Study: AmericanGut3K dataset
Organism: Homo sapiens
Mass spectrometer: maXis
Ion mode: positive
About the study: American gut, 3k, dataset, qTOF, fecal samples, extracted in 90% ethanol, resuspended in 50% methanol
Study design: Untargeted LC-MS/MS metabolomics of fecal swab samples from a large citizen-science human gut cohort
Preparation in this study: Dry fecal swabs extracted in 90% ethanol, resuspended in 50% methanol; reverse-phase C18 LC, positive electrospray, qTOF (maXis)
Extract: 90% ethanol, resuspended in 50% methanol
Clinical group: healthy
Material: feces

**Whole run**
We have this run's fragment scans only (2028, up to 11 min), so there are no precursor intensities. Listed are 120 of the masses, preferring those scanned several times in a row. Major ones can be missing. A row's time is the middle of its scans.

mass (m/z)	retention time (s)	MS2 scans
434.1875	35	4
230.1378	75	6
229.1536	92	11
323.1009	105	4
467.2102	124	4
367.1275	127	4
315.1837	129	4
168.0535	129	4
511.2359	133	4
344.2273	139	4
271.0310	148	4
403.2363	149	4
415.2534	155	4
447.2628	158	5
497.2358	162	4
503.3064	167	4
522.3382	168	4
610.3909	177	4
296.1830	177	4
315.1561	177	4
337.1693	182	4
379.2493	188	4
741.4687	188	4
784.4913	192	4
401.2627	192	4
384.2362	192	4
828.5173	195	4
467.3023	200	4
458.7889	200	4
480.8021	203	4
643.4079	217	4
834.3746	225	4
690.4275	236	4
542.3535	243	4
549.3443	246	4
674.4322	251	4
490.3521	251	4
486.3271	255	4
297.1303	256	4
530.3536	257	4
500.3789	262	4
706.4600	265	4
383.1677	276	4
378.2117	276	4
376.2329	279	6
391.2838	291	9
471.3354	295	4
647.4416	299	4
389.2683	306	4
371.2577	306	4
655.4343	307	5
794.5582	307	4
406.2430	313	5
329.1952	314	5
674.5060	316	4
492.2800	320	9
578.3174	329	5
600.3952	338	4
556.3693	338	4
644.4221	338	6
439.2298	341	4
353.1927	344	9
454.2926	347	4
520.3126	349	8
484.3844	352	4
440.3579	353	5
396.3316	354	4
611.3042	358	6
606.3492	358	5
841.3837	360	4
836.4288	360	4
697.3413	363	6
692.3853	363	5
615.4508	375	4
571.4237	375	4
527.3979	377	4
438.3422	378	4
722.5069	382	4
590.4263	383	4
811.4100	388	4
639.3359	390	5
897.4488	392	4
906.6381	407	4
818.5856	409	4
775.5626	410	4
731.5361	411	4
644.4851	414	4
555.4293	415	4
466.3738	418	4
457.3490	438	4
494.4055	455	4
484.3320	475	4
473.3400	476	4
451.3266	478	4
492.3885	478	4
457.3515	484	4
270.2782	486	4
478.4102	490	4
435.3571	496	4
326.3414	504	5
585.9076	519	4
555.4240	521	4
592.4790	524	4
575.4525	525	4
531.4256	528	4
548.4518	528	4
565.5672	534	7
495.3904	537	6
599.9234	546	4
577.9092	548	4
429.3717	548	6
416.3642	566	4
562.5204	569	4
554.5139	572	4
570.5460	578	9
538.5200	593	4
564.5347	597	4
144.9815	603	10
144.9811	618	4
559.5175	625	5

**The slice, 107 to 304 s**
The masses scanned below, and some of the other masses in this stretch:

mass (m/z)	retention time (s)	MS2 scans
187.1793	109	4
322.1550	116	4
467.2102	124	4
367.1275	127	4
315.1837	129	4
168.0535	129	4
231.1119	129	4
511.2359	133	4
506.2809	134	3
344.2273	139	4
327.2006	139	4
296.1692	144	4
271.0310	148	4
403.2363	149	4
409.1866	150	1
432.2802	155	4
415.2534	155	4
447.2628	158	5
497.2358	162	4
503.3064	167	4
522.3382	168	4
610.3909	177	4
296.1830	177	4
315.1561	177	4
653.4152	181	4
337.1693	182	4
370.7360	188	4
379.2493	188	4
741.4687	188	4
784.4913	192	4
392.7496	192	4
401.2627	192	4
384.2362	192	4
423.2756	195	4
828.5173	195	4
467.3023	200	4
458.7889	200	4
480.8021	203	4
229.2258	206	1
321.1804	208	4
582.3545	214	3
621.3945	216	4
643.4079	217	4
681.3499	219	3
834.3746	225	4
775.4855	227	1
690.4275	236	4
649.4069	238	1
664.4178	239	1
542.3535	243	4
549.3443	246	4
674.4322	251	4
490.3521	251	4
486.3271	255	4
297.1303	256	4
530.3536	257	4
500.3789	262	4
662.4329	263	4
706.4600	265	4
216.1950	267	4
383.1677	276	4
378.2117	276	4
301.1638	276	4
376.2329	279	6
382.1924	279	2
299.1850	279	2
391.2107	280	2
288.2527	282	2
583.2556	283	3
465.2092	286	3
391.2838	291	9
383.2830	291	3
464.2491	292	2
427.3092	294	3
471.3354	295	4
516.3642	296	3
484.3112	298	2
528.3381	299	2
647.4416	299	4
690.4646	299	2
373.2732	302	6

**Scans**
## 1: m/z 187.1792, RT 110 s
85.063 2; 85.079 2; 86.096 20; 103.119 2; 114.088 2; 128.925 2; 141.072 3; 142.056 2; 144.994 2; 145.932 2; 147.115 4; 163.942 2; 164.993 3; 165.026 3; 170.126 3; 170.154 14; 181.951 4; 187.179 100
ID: Likely formula C10H22N2O ([M+H]+, ion C10H23N2O+). Estimated probability 0.78.
Structure candidates for C10H22N2O [M+H]+, most likely first: C5:0 Cadaverine, CCCCC(=O)NCCCCCN (in silico): 0.10; other: 0.90

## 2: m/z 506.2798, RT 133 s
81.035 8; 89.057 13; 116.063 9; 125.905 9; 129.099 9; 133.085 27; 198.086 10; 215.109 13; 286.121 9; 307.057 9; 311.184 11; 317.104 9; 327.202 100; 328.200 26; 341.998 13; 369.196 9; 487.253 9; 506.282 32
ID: Likely formula C20H40O13 ([M+NH4]+, ion C20H44NO13+). Estimated probability 0.86. Class: Organooxygen compounds. A better scan would help confirm this.
Structure candidates for C20H40O13 [M+NH4]+, most likely first: OCCOCCOCCOCCOCCOCCOCCOC1OC(CO)C(O)C(O)C1O (in silico): 0.16; other: 0.84

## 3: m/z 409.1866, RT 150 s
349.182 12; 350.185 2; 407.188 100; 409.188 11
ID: Best ion formula, uncertain: C22H25N4O4+. A better scan would help confirm this. Much of the strong signal is not assigned to this ion.

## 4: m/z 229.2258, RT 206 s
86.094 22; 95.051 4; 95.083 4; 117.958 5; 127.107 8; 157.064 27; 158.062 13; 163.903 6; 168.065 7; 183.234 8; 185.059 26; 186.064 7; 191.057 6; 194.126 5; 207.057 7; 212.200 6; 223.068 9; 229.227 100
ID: Losses from the precursor: NH3 to 212.200. Best ion formula, uncertain: C13H29N2O+. A better scan would help confirm this.

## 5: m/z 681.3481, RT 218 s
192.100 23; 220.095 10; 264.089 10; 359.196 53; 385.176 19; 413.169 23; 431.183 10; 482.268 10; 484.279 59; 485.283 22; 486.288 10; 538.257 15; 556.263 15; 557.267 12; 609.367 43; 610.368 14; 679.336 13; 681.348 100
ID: Ranked ion formulas (unconfirmed): C36H49N4O9+ 0.09.

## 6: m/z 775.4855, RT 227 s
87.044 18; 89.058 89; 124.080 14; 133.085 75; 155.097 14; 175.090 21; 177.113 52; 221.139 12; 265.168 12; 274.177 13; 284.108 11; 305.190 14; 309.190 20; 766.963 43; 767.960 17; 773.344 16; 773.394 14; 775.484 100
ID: Fragments: 309.190 C14H29O7+, 305.190 C22H25O+, 221.139 C10H21O5+, 87.044 C4H7O2+. Best ion formula, uncertain: C40H71O14+.

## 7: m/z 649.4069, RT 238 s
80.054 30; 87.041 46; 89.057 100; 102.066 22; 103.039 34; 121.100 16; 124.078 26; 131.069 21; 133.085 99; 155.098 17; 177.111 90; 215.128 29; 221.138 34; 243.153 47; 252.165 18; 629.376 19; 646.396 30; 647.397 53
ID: Small ions: 121.100 C9H13+, 103.039 C4H7O3+.

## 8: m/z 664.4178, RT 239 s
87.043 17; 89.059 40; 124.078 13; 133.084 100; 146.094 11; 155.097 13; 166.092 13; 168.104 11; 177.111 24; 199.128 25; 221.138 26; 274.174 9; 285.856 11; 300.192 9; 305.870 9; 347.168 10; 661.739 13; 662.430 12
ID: Small ions: 89.059 C4H9O2+, 87.043 C4H7O2+.

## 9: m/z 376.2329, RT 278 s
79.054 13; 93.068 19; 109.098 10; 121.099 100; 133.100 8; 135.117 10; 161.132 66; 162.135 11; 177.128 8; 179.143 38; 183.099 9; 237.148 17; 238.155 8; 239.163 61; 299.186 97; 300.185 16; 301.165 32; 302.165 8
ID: Likely formula C18H30O7 ([M+NH4]+, ion C18H34NO7+). Estimated probability 0.98.

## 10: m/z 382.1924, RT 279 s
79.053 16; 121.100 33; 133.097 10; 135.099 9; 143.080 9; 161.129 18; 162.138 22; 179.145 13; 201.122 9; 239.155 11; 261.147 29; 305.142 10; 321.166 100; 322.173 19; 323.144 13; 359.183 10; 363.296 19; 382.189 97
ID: Best ion formula, uncertain: C18H30NaO7+. What was isolated is the M+1 isotope of that ion. Estimated probability 0.52.

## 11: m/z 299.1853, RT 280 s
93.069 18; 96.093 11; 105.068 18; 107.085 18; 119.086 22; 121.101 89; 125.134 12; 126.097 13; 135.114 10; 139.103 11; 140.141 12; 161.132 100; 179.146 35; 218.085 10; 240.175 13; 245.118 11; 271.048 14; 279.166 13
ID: Fragment formulas: 161.132 C12H17+, 121.101 C9H13+. Likely formula C16H26O5 ([M+H]+, ion C16H27O5+). Estimated probability 0.84.
Structure candidates for C16H26O5 [M+H]+, most likely first: CC(=O)OCCCC(=O)C1(C)CC(OC(C)=O)CC1(C)C: 0.20; CC1(C)C2CC(C=O)C(CCOCCOCC(=O)O)C1C2: 0.04; CC(=O)OCCCC12OC1(C)CC(OC(C)=O)CC2(C)C: 0.04; other: 0.72

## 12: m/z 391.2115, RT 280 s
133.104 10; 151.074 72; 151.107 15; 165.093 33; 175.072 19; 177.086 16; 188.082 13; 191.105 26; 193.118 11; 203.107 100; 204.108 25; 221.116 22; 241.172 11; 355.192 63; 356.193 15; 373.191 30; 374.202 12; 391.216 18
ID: Likely formula C22H30O6 ([M+H]+, ion C22H31O6+). Estimated probability 0.85.
Structure candidates for C22H30O6 [M+H]+, most likely first: 2,3-bis[(3,4-dimethoxyphenyl)methyl]butane-1,4-diol, COc1ccc(CC(CO)C(CO)Cc2ccc(OC)c(OC)c2)cc1OC: 0.38; 1,4-bis(3,4-dimethoxyphenyl)-2,3-dimethylbutane-2,3-diol, COc1ccc(CC(C)(O)C(C)(O)Cc2ccc(OC)c(OC)c2)cc1OC: 0.08; COc1ccc(CC(O)C(CCO)Cc2ccc(OC)c(OC)c2)cc1OC: 0.04; other: 0.50

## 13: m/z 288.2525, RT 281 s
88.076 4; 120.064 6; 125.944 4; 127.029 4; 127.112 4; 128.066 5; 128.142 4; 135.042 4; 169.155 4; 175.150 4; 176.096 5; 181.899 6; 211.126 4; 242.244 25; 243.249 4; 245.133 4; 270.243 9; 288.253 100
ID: Peaks explained: 270.243 C16H32NO2+, 127.112 C8H15O+, 88.076 C4H10NO+. The ion is C16H34NO3+.

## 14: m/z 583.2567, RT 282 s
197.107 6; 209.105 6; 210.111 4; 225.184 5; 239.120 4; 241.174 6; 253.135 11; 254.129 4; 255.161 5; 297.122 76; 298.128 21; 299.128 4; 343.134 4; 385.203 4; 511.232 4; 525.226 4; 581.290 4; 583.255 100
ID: Best ion formula, uncertain: C33H35N4O6+. Estimated probability 0.87.

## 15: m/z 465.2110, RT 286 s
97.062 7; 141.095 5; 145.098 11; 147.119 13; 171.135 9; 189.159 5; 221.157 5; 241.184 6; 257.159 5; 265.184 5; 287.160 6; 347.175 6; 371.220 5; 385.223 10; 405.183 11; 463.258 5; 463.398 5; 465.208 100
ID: Best ion formula, uncertain: C22H34NaO9+. A better scan would help confirm this.

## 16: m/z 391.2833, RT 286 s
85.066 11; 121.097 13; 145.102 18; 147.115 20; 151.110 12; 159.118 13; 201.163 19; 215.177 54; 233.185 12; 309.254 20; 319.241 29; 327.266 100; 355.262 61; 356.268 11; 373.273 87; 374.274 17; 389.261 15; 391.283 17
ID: Losses from the precursor: H2O to 373.273, 2 H2O to 355.262, CH2O2 + H2O to 327.266. Peaks explained: 373.273 C24H37O3+, 355.262 C24H35O2+, 327.266 C23H35O+, 319.241 C24H31+. [M+H]+ of C24H38O4; a weak lead is 12-Ketolithocholic acid, CC(CCC(=O)O)C1CCC2C3CCC4CC(O)CCC4(C)C3CC(=O)C12C or something close to it. Estimated probability 0.51. Class: Steroids and steroid derivatives.
Structure candidates for C24H38O4 [M+H]+, most likely first: 12-Ketolithocholic acid, CC(CCC(=O)O)C1CCC2C3CCC4CC(O)CCC4(C)C3CC(=O)C12C: 0.11; 3beta-Hydroxy-11-oxo-5beta-cholan-24-oic Acid, CC(CCC(=O)O)C1CCC2C3CCC4CC(O)CCC4(C)C3C(=O)CC12C: 0.08; CC(CCC(=O)O)C1CCC2C3CCC4CCCCC4(C)C3C(=O)C(O)C12C: 0.04; 3a,7k-chenodeoxy-cholic-acid, CC(CCC(=O)O)C1CCC2C3C(=O)CC4CC(O)CCC4(C)C3CCC12C: 0.04; other: 0.73

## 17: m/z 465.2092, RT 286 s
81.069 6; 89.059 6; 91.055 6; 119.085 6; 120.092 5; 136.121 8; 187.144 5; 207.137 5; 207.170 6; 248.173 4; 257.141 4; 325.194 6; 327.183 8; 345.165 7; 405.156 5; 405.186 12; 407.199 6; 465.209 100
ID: Losses from the precursor: C2H4O2 to 405.186. Best ion formula, uncertain: C22H34NaO9+.

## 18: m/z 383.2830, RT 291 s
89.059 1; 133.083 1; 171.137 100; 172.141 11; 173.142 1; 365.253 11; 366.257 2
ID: Ranked ion formulas (unconfirmed): C20H39N4OS+ 0.19.

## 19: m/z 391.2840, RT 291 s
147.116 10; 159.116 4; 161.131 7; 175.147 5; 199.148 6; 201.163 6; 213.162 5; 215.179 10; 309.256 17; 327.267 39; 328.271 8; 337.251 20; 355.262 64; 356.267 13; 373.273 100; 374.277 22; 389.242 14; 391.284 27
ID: Losses from the precursor: H2O to 373.273, 2 H2O to 355.262, 3 H2O to 337.251, CH2O2 + H2O to 327.267. Fragment formulas: 373.273 C24H37O3+, 355.262 C24H35O2+, 327.267 C23H35O+. Tentatively 12-Ketolithocholic acid, CC(CCC(=O)O)C1CCC2C3CCC4CC(O)CCC4(C)C3CC(=O)C12C (C24H38O4, [M+H]+). Estimated probability 0.59. Class: Steroids and steroid derivatives.
Structure candidates for C24H38O4 [M+H]+, most likely first: 12-Ketolithocholic acid, CC(CCC(=O)O)C1CCC2C3CCC4CC(O)CCC4(C)C3CC(=O)C12C: 0.59; CC(CCC(=O)O)C1CCC2C3CCC4CCCCC4(C)C3C(=O)C(O)C12C: 0.07; 3beta-Hydroxy-11-oxo-5beta-cholan-24-oic Acid, CC(CCC(=O)O)C1CCC2C3CCC4CC(O)CCC4(C)C3C(=O)CC12C: 0.04; 3a,7k-chenodeoxy-cholic-acid, CC(CCC(=O)O)C1CCC2C3C(=O)CC4CC(O)CCC4(C)C3CCC12C: 0.04; 7beta-Hydroxy-12-oxo-5beta-cholan-24-oic Acid, CC(CCC(=O)O)C1CCC2C3C(O)CC4CCCCC4(C)C3CC(=O)C12C: 0.04; other: 0.22

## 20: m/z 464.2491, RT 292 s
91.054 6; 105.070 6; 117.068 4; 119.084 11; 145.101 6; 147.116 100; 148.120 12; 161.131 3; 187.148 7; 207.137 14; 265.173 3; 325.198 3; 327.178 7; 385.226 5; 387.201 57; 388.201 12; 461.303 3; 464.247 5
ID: Best ion formula, uncertain: C21H38NO10+. Estimated probability 0.66.

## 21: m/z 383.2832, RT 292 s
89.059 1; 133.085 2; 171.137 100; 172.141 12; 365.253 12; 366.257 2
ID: Ranked ion formulas (unconfirmed): C20H39N4OS+ 0.15.

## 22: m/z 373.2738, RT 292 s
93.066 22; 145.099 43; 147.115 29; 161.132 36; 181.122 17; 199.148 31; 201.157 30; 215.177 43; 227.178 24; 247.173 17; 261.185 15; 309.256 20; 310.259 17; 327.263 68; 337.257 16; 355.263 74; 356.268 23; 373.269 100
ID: Losses from the precursor: H2O to 355.263, CH2O2 + H2O to 309.256. Small ions: 161.132 C12H17+.

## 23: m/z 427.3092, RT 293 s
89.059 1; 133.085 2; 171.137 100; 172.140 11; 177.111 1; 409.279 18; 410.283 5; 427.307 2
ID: Ranked ion formulas (unconfirmed): C22H43N4O2S+ 0.17.

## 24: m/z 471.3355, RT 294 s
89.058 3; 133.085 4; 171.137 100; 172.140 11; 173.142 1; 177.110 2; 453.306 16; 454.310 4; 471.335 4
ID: Ranked ion formulas (unconfirmed): C24H47N4O3S+ 0.13.

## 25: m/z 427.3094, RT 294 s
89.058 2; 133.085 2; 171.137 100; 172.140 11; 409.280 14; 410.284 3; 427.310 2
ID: Ranked ion formulas (unconfirmed): C22H43N4O2S+ 0.25.

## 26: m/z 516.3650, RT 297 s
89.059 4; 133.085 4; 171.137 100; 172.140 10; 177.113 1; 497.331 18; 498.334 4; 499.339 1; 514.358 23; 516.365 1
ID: Ranked ion formulas (unconfirmed): C31H50NO5+ 0.16; C26H50N3O7+ 0.13.

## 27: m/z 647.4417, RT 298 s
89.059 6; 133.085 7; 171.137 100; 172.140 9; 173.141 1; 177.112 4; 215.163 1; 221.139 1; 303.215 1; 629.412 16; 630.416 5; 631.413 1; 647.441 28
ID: Small ions: 89.059 C4H9O2+. Ranked ion formulas (unconfirmed): C40H59N2O5+ 0.39.

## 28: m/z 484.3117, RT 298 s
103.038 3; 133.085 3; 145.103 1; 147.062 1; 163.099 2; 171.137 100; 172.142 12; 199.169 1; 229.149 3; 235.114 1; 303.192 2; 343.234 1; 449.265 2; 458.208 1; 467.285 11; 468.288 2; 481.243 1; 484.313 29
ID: Losses from the precursor: NH3 to 467.285. Fragments: 467.285 C22H43O10+, 171.137 C10H19O2+. [M+NH4]+ of C22H42O10, probably CCCCCCCC(=O)OCCOCCOCCOCCOCCOCCOCC(=O)O. Estimated probability 0.76. Class: Carboxylic acids and derivatives.
Structure candidates for C22H42O10 [M+NH4]+, most likely first: CCCCCCCC(=O)OCCOCCOCCOCCOCCOCCOCC(=O)O: 0.76; other: 0.24

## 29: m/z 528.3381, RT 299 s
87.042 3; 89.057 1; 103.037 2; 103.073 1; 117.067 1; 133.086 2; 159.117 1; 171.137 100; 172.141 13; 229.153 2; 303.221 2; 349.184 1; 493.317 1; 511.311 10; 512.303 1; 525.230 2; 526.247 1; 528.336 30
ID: Losses from the precursor: NH3 to 511.311. Best ion formula, uncertain: C24H50NO11+. A better scan would help confirm this. Estimated probability 0.81.

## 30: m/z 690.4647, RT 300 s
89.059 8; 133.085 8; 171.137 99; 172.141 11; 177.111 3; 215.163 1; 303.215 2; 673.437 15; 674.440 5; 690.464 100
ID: Losses from the precursor: NH3 to 673.437. [M+NH4]+ of C32H64O14, probably CCCCCCCC(=O)OCCOCCOCCOCCOCCOCCOCCOCCOCCOCCOCCOCCO. Estimated probability 0.78. Class: Fatty Acyls.
Structure candidates for C32H64O14 [M+NH4]+, most likely first: CCCCCCCC(=O)OCCOCCOCCOCCOCCOCCOCCOCCOCCOCCOCCOCCO: 0.78; other: 0.22

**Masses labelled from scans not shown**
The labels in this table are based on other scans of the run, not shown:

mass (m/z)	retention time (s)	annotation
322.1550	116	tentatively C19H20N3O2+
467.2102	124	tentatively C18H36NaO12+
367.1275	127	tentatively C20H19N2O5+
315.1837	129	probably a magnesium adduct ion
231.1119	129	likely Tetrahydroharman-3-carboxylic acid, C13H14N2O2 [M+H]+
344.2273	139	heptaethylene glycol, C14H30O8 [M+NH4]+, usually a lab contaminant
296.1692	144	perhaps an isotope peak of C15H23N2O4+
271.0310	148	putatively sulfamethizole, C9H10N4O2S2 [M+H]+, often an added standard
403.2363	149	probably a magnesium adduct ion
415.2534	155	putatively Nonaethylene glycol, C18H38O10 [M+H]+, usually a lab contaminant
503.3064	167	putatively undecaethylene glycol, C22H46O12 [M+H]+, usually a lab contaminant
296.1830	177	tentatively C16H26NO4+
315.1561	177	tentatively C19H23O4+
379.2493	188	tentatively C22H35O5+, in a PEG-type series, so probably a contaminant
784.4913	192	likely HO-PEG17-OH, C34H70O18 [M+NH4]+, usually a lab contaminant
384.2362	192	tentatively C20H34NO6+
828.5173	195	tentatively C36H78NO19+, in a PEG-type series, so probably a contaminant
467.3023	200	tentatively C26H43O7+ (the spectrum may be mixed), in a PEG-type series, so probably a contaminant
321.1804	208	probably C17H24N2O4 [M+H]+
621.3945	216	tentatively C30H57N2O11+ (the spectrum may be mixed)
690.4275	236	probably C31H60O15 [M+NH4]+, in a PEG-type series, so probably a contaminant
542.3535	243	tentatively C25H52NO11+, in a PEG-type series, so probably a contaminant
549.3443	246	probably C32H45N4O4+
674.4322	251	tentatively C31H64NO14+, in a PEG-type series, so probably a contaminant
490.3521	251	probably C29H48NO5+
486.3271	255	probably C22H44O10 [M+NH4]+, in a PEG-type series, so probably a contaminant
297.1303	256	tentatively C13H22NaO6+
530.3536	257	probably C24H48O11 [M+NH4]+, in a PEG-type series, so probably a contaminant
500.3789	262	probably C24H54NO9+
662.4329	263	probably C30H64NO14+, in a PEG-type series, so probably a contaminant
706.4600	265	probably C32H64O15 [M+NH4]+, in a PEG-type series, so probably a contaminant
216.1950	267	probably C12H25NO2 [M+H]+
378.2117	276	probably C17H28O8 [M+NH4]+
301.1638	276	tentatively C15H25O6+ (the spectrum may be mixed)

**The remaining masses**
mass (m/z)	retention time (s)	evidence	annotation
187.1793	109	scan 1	probably C10H22N2O [M+H]+
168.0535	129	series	probably an ethoxylated polymer, in a series 44.026 Da apart in neutral mass
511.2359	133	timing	probably [M+Na]+ of the molecule that gives 506.2809 (C20H40O13)
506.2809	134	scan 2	probably C20H40O13 [M+NH4]+
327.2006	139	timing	probably [M+H]+ of the molecule that gives 344.2273 (heptaethylene glycol), usually a lab contaminant
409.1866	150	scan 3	tentatively C22H25N4O4+ (the spectrum may be mixed)
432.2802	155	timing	probably [M+NH4]+ of the molecule that gives 415.2534 (putatively Nonaethylene glycol), usually a lab contaminant
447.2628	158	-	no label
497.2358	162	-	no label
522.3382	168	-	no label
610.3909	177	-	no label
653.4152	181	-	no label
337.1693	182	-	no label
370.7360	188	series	probably an ethoxylated polymer, in a series 44.026 Da apart in neutral mass
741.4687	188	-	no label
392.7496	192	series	probably an ethoxylated polymer, in a series 44.026 Da apart in neutral mass
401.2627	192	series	probably an ethoxylated polymer, in a series 44.026 Da apart in neutral mass
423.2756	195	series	probably an ethoxylated polymer, in a series 44.026 Da apart in neutral mass
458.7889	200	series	probably an ethoxylated polymer, in a series 44.026 Da apart in neutral mass
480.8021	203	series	probably an ethoxylated polymer, in a series 44.026 Da apart in neutral mass
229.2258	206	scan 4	tentatively C13H29N2O+
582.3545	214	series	probably an ethoxylated polymer, in a series 44.026 Da apart in neutral mass
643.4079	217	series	probably an ethoxylated polymer, in a series 44.026 Da apart in neutral mass
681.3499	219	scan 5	no label
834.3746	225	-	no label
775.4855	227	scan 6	tentatively C40H71O14+, in a PEG-type series, so probably a contaminant
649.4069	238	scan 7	no label
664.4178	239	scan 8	no label
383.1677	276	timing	probably [M+Na]+ of the molecule that gives 378.2117 (C17H28O8)
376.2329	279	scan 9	probably C18H30O7 [M+NH4]+
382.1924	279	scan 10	perhaps an isotope peak of C18H30NaO7+
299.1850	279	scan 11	probably C16H26O5 [M+H]+
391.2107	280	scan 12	probably C22H30O6 [M+H]+
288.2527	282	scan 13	probably C16H34NO3+
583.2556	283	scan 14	tentatively C33H35N4O6+
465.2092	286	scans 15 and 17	tentatively C22H34NaO9+
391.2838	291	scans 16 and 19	tentatively 12-Ketolithocholic acid or an isomer, C24H38O4 [M+H]+
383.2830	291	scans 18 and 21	no label
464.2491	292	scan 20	tentatively C21H38NO10+
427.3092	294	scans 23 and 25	no label
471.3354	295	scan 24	no label
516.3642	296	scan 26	no label
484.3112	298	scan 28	likely CCCCCCCC(=O)OCCOCCOCCOCCOCCOCCOCC(=O)O, C22H42O10 [M+NH4]+, usually a lab contaminant
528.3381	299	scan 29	tentatively C24H50NO11+
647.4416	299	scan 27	no label
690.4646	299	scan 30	likely CCCCCCCC(=O)OCCOCCOCCOCCOCCOCCOCCOCCOCCOCCOCCOCCO, C32H64O14 [M+NH4]+, usually a lab contaminant
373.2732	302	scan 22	no label

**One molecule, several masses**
- At 134 s, 2 masses probably come from one molecule, C20H40O13: 506.2809 [M+NH4]+ and 511.2359 [M+Na]+.
- At 139 s, 2 masses probably come from one molecule, heptaethylene glycol (C14H30O8), usually a lab contaminant: 344.2273 [M+NH4]+ and 327.2006 [M+H]+.
- At 155 s, 2 masses probably come from one molecule, putatively Nonaethylene glycol (C18H38O10), usually a lab contaminant: 415.2534 [M+H]+ and 432.2802 [M+NH4]+.
- At 276 s, 2 masses probably come from one molecule, C17H28O8: 378.2117 [M+NH4]+ and 383.1677 [M+Na]+.